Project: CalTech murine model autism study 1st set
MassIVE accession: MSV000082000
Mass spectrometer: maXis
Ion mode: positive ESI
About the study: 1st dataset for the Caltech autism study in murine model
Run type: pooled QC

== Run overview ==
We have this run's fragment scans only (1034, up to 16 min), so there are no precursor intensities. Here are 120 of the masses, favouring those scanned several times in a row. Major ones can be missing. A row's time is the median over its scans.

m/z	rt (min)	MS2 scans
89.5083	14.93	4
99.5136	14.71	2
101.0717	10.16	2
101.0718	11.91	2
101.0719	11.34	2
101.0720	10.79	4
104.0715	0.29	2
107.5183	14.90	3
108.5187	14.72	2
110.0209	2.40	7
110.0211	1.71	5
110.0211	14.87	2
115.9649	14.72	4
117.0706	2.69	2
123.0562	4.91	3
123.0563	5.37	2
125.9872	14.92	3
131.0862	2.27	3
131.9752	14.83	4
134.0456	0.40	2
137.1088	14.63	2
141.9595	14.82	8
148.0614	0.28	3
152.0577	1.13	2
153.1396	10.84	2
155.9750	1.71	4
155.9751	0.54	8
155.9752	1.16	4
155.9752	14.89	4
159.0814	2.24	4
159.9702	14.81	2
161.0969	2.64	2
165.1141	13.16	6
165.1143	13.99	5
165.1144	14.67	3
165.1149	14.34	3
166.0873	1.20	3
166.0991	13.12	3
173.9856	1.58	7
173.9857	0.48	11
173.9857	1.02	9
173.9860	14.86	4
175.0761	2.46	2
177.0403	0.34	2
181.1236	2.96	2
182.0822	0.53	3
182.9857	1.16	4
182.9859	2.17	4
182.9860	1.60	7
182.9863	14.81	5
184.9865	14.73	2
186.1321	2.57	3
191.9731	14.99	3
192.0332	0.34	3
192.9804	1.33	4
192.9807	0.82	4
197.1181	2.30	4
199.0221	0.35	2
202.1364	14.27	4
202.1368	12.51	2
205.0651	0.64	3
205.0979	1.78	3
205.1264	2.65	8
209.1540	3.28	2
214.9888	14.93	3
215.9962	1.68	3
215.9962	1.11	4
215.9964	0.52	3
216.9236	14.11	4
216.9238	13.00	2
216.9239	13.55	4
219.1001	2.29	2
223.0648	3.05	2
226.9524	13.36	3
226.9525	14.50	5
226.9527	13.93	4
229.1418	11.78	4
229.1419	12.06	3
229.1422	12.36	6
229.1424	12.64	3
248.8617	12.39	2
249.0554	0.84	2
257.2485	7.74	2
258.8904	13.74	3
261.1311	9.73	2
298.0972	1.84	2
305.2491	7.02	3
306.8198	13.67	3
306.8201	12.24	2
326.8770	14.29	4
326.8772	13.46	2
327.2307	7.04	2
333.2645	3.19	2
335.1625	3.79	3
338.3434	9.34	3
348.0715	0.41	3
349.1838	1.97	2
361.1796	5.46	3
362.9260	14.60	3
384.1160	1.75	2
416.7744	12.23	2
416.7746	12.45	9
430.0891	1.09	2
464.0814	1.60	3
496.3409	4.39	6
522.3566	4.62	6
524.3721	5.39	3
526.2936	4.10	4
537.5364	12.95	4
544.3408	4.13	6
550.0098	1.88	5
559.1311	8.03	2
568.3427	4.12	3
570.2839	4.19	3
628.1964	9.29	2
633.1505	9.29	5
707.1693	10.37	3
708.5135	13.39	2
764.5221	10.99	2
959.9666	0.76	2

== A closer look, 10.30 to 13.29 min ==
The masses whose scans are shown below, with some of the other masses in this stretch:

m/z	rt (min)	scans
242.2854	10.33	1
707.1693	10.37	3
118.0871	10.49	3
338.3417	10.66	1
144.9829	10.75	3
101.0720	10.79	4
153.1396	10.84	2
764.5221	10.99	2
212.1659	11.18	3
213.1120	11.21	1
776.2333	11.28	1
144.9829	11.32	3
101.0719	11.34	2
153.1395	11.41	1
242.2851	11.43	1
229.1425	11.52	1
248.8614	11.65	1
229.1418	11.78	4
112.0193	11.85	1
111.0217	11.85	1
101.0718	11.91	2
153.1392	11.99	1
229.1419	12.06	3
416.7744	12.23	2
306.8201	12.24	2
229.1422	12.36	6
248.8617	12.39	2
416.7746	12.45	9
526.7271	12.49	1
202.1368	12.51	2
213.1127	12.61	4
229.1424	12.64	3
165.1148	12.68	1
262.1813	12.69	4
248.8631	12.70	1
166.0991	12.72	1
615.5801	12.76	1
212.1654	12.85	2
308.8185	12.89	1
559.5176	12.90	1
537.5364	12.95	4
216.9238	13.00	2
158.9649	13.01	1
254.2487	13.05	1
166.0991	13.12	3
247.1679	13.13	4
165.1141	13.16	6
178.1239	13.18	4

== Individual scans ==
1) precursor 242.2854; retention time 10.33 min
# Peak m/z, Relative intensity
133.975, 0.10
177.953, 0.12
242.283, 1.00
Tentative composition C16H36N+. This scan alone may not settle the call.

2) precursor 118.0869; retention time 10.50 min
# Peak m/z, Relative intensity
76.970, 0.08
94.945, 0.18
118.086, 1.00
Tentative composition C5H12NO2+. This scan alone may not settle the call.

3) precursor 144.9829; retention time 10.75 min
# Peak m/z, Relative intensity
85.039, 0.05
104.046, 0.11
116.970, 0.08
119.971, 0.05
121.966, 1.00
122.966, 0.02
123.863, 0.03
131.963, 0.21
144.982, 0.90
Reads as iron adduct ion (FeC3H7NO2+). This scan alone may not settle the call. Estimated probability 0.90.

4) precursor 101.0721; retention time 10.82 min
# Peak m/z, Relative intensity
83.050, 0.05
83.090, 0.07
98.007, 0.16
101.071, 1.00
Tentative composition C4H9N2O+.

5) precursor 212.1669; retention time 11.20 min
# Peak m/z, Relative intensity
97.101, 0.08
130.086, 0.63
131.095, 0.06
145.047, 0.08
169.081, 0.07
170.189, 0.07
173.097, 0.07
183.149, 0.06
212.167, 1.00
No formula scored well. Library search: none.

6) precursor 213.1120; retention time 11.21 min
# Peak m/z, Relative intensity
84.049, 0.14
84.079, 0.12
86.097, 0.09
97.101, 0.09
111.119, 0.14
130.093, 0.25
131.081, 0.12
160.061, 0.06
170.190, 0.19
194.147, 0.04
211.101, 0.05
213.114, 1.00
No formula scored well. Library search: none.

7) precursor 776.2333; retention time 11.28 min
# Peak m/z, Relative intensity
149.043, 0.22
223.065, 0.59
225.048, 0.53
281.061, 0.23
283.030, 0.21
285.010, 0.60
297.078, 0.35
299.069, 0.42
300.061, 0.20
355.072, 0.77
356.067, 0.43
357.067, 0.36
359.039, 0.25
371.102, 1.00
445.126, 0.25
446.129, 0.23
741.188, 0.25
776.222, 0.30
Reads as siloxane background ion. This scan alone may not settle the call. Estimated probability 0.93.

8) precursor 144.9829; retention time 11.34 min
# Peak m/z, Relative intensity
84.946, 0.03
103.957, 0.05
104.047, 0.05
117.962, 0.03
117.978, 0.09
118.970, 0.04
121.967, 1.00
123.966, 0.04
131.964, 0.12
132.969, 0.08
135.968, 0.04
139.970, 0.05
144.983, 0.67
Reads as inorganic or metal-containing ion. Estimated probability 0.80.

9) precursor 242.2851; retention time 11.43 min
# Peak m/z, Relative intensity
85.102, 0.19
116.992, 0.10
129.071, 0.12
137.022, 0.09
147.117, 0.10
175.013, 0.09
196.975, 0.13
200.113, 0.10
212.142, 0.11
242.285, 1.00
Tentative composition C16H36N+.

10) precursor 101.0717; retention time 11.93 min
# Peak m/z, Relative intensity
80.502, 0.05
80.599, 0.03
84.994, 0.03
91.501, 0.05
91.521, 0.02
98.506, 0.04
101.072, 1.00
Tentative composition C4H9N2O+. This scan alone may not settle the call.

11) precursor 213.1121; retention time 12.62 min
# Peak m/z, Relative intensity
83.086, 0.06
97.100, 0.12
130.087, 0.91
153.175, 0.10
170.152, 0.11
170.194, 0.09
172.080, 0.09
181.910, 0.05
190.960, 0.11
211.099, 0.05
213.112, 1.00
No formula scored well. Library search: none.

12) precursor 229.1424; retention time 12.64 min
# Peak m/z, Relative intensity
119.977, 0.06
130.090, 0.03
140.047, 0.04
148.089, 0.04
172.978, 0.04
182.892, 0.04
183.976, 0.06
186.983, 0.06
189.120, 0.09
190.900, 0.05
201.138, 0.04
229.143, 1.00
Tentative composition C12H21O4+. This scan alone may not settle the call.

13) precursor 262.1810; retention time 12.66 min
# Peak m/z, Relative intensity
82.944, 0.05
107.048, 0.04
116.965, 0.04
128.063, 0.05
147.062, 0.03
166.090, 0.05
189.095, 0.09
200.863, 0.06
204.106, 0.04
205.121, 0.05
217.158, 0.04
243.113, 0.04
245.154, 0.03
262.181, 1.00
Tentative composition C16H24NO2+. This scan alone may not settle the call.

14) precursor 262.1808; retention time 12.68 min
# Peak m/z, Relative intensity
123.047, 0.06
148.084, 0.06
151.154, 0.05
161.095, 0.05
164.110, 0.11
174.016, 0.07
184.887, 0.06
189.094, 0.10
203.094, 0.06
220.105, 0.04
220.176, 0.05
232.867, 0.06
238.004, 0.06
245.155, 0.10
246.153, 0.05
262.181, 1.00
Tentative composition C16H24NO2+.

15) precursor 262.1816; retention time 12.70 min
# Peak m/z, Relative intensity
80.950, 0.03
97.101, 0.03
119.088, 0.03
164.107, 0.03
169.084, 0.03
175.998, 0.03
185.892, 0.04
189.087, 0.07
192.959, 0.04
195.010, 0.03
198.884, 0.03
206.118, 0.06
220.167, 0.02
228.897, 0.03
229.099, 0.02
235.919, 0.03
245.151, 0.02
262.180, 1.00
Tentative composition C16H24NO2+. This scan alone may not settle the call.

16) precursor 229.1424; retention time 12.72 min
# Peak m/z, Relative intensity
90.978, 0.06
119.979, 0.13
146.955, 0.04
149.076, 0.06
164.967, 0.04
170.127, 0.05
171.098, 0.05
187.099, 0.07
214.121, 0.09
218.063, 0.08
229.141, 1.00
Tentative composition C12H21O4+. This scan alone may not settle the call.

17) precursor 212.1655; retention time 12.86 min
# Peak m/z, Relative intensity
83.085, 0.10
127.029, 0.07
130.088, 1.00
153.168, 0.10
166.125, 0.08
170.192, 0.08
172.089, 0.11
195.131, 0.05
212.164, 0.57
Ion formula C12H22NO2+; adduct and structure open. This scan alone may not settle the call. Much of the strong signal is not assigned to this ion.

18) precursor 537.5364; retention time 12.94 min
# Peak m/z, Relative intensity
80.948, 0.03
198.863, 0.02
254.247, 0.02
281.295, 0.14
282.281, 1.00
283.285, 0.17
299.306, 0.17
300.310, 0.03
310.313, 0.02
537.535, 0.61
Tentative composition C34H69N2O2+. This scan alone may not settle the call.

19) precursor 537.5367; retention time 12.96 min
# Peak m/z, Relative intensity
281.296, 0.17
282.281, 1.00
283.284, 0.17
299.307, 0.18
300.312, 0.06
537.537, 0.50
Tentative composition C34H69N2O2+. This scan alone may not settle the call.

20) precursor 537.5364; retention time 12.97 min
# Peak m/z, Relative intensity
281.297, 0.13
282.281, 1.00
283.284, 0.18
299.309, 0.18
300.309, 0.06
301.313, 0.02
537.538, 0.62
Tentative composition C34H69N2O2+. This scan alone may not settle the call.

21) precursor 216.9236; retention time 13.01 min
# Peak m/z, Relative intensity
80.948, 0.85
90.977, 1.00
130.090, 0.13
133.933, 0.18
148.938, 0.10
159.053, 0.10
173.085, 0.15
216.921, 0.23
Reads as salt cluster ion (C2O2ClF3Na3+). Estimated probability 0.97.

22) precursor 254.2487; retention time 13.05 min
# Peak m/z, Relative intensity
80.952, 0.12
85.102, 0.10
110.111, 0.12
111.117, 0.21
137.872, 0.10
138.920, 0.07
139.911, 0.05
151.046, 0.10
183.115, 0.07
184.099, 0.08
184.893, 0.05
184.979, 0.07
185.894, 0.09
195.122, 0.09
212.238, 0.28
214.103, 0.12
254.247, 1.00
Losses from the precursor: C2H2O to 212.238. No formula scored well. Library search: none.

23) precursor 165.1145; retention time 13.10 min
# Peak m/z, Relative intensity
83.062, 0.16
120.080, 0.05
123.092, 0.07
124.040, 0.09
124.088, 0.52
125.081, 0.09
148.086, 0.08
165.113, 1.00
Tentative composition C8H13N4+. This scan alone may not settle the call.

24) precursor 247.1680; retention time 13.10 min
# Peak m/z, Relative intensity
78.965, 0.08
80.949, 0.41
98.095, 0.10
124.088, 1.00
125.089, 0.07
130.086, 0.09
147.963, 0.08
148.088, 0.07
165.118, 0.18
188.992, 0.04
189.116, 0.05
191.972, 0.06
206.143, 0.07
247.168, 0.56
The ion at 124.088 would be the monomer if this is a proton-bound dimer. No formula scored well. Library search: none.

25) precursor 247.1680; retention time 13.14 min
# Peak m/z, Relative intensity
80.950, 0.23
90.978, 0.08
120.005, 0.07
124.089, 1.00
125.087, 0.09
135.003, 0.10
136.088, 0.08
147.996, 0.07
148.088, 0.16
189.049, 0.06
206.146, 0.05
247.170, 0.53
Tentative composition C16H23O2+. Estimated probability 0.54.
Peaks: 148.088 C10H12O+• | 247.170 C16H23O2+ precursor

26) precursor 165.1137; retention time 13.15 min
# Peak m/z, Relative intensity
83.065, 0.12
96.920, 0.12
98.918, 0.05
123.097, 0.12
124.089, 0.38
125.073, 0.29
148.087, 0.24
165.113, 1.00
Ion formula C8H13N4+; adduct and structure open. This scan alone may not settle the call.

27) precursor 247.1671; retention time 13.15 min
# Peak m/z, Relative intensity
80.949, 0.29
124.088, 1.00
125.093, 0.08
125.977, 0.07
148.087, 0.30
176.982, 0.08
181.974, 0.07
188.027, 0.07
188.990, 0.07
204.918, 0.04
Tentative composition C16H23O2+. Estimated probability 0.54.
Peaks: 148.087 C10H12O+•

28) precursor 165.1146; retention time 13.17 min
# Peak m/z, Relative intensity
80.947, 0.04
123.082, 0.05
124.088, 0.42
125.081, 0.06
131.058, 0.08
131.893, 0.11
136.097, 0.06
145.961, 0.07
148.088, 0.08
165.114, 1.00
Losses from the precursor: NH3 to 148.088. No formula scored well. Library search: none.

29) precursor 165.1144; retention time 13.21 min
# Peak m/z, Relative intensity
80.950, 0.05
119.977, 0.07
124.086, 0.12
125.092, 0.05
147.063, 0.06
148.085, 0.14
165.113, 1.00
Tentative composition C8H13N4+. This scan alone may not settle the call.

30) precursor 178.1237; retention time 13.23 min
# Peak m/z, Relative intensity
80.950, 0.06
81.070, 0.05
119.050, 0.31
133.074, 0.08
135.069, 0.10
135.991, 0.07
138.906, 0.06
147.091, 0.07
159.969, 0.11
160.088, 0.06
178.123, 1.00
Tentative composition C11H16NO+. This scan alone may not settle the call.

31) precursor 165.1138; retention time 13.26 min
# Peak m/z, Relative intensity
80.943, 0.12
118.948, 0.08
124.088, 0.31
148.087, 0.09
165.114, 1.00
Tentative composition C8H13N4+. This scan alone may not settle the call.

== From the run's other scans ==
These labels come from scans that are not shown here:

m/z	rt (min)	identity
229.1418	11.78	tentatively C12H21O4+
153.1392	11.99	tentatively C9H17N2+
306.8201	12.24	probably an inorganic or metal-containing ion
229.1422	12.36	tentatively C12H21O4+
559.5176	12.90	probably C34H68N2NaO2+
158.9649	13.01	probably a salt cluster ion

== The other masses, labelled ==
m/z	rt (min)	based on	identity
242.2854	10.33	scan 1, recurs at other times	tentatively C16H36N+ (perhaps background, or a peak's tail)
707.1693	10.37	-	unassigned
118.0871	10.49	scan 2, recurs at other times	tentatively C5H12NO2+ (perhaps background, or a peak's tail)
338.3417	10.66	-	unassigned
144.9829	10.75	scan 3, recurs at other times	probably an iron adduct ion (perhaps background, or a peak's tail)
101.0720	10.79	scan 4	tentatively C4H9N2O+
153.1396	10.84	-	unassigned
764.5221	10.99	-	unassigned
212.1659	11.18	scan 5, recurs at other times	unassigned (perhaps background, or a peak's tail)
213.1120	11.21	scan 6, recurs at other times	unassigned (perhaps background, or a peak's tail)
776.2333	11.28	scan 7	probably a siloxane background ion
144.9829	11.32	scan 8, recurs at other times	probably an inorganic or metal-containing ion (perhaps background, or a peak's tail)
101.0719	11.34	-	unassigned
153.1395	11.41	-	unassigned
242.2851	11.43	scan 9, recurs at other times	tentatively C16H36N+ (perhaps background, or a peak's tail)
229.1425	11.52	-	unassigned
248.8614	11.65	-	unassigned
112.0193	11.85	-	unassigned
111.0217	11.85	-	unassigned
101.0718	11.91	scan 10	tentatively C4H9N2O+
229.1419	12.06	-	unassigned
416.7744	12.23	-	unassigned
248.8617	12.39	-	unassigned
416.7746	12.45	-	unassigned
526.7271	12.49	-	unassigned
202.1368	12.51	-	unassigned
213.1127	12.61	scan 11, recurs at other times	unassigned (perhaps background, or a peak's tail)
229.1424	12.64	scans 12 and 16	tentatively C12H21O4+
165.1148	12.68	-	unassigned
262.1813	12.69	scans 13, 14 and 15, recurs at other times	tentatively C16H24NO2+ (perhaps background, or a peak's tail)
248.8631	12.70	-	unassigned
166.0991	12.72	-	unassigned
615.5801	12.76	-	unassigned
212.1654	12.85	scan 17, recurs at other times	probably C12H22NO2+ (the spectrum may be mixed) (perhaps background, or a peak's tail)
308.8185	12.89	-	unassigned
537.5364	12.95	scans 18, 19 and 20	tentatively C34H69N2O2+
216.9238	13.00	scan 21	probably a salt cluster ion
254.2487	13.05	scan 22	unassigned
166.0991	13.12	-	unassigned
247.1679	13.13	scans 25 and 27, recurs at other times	tentatively C16H23O2+ (perhaps background, or a peak's tail)
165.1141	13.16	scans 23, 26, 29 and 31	tentatively C8H13N4+
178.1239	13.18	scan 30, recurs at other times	tentatively C11H16NO+ (perhaps background, or a peak's tail)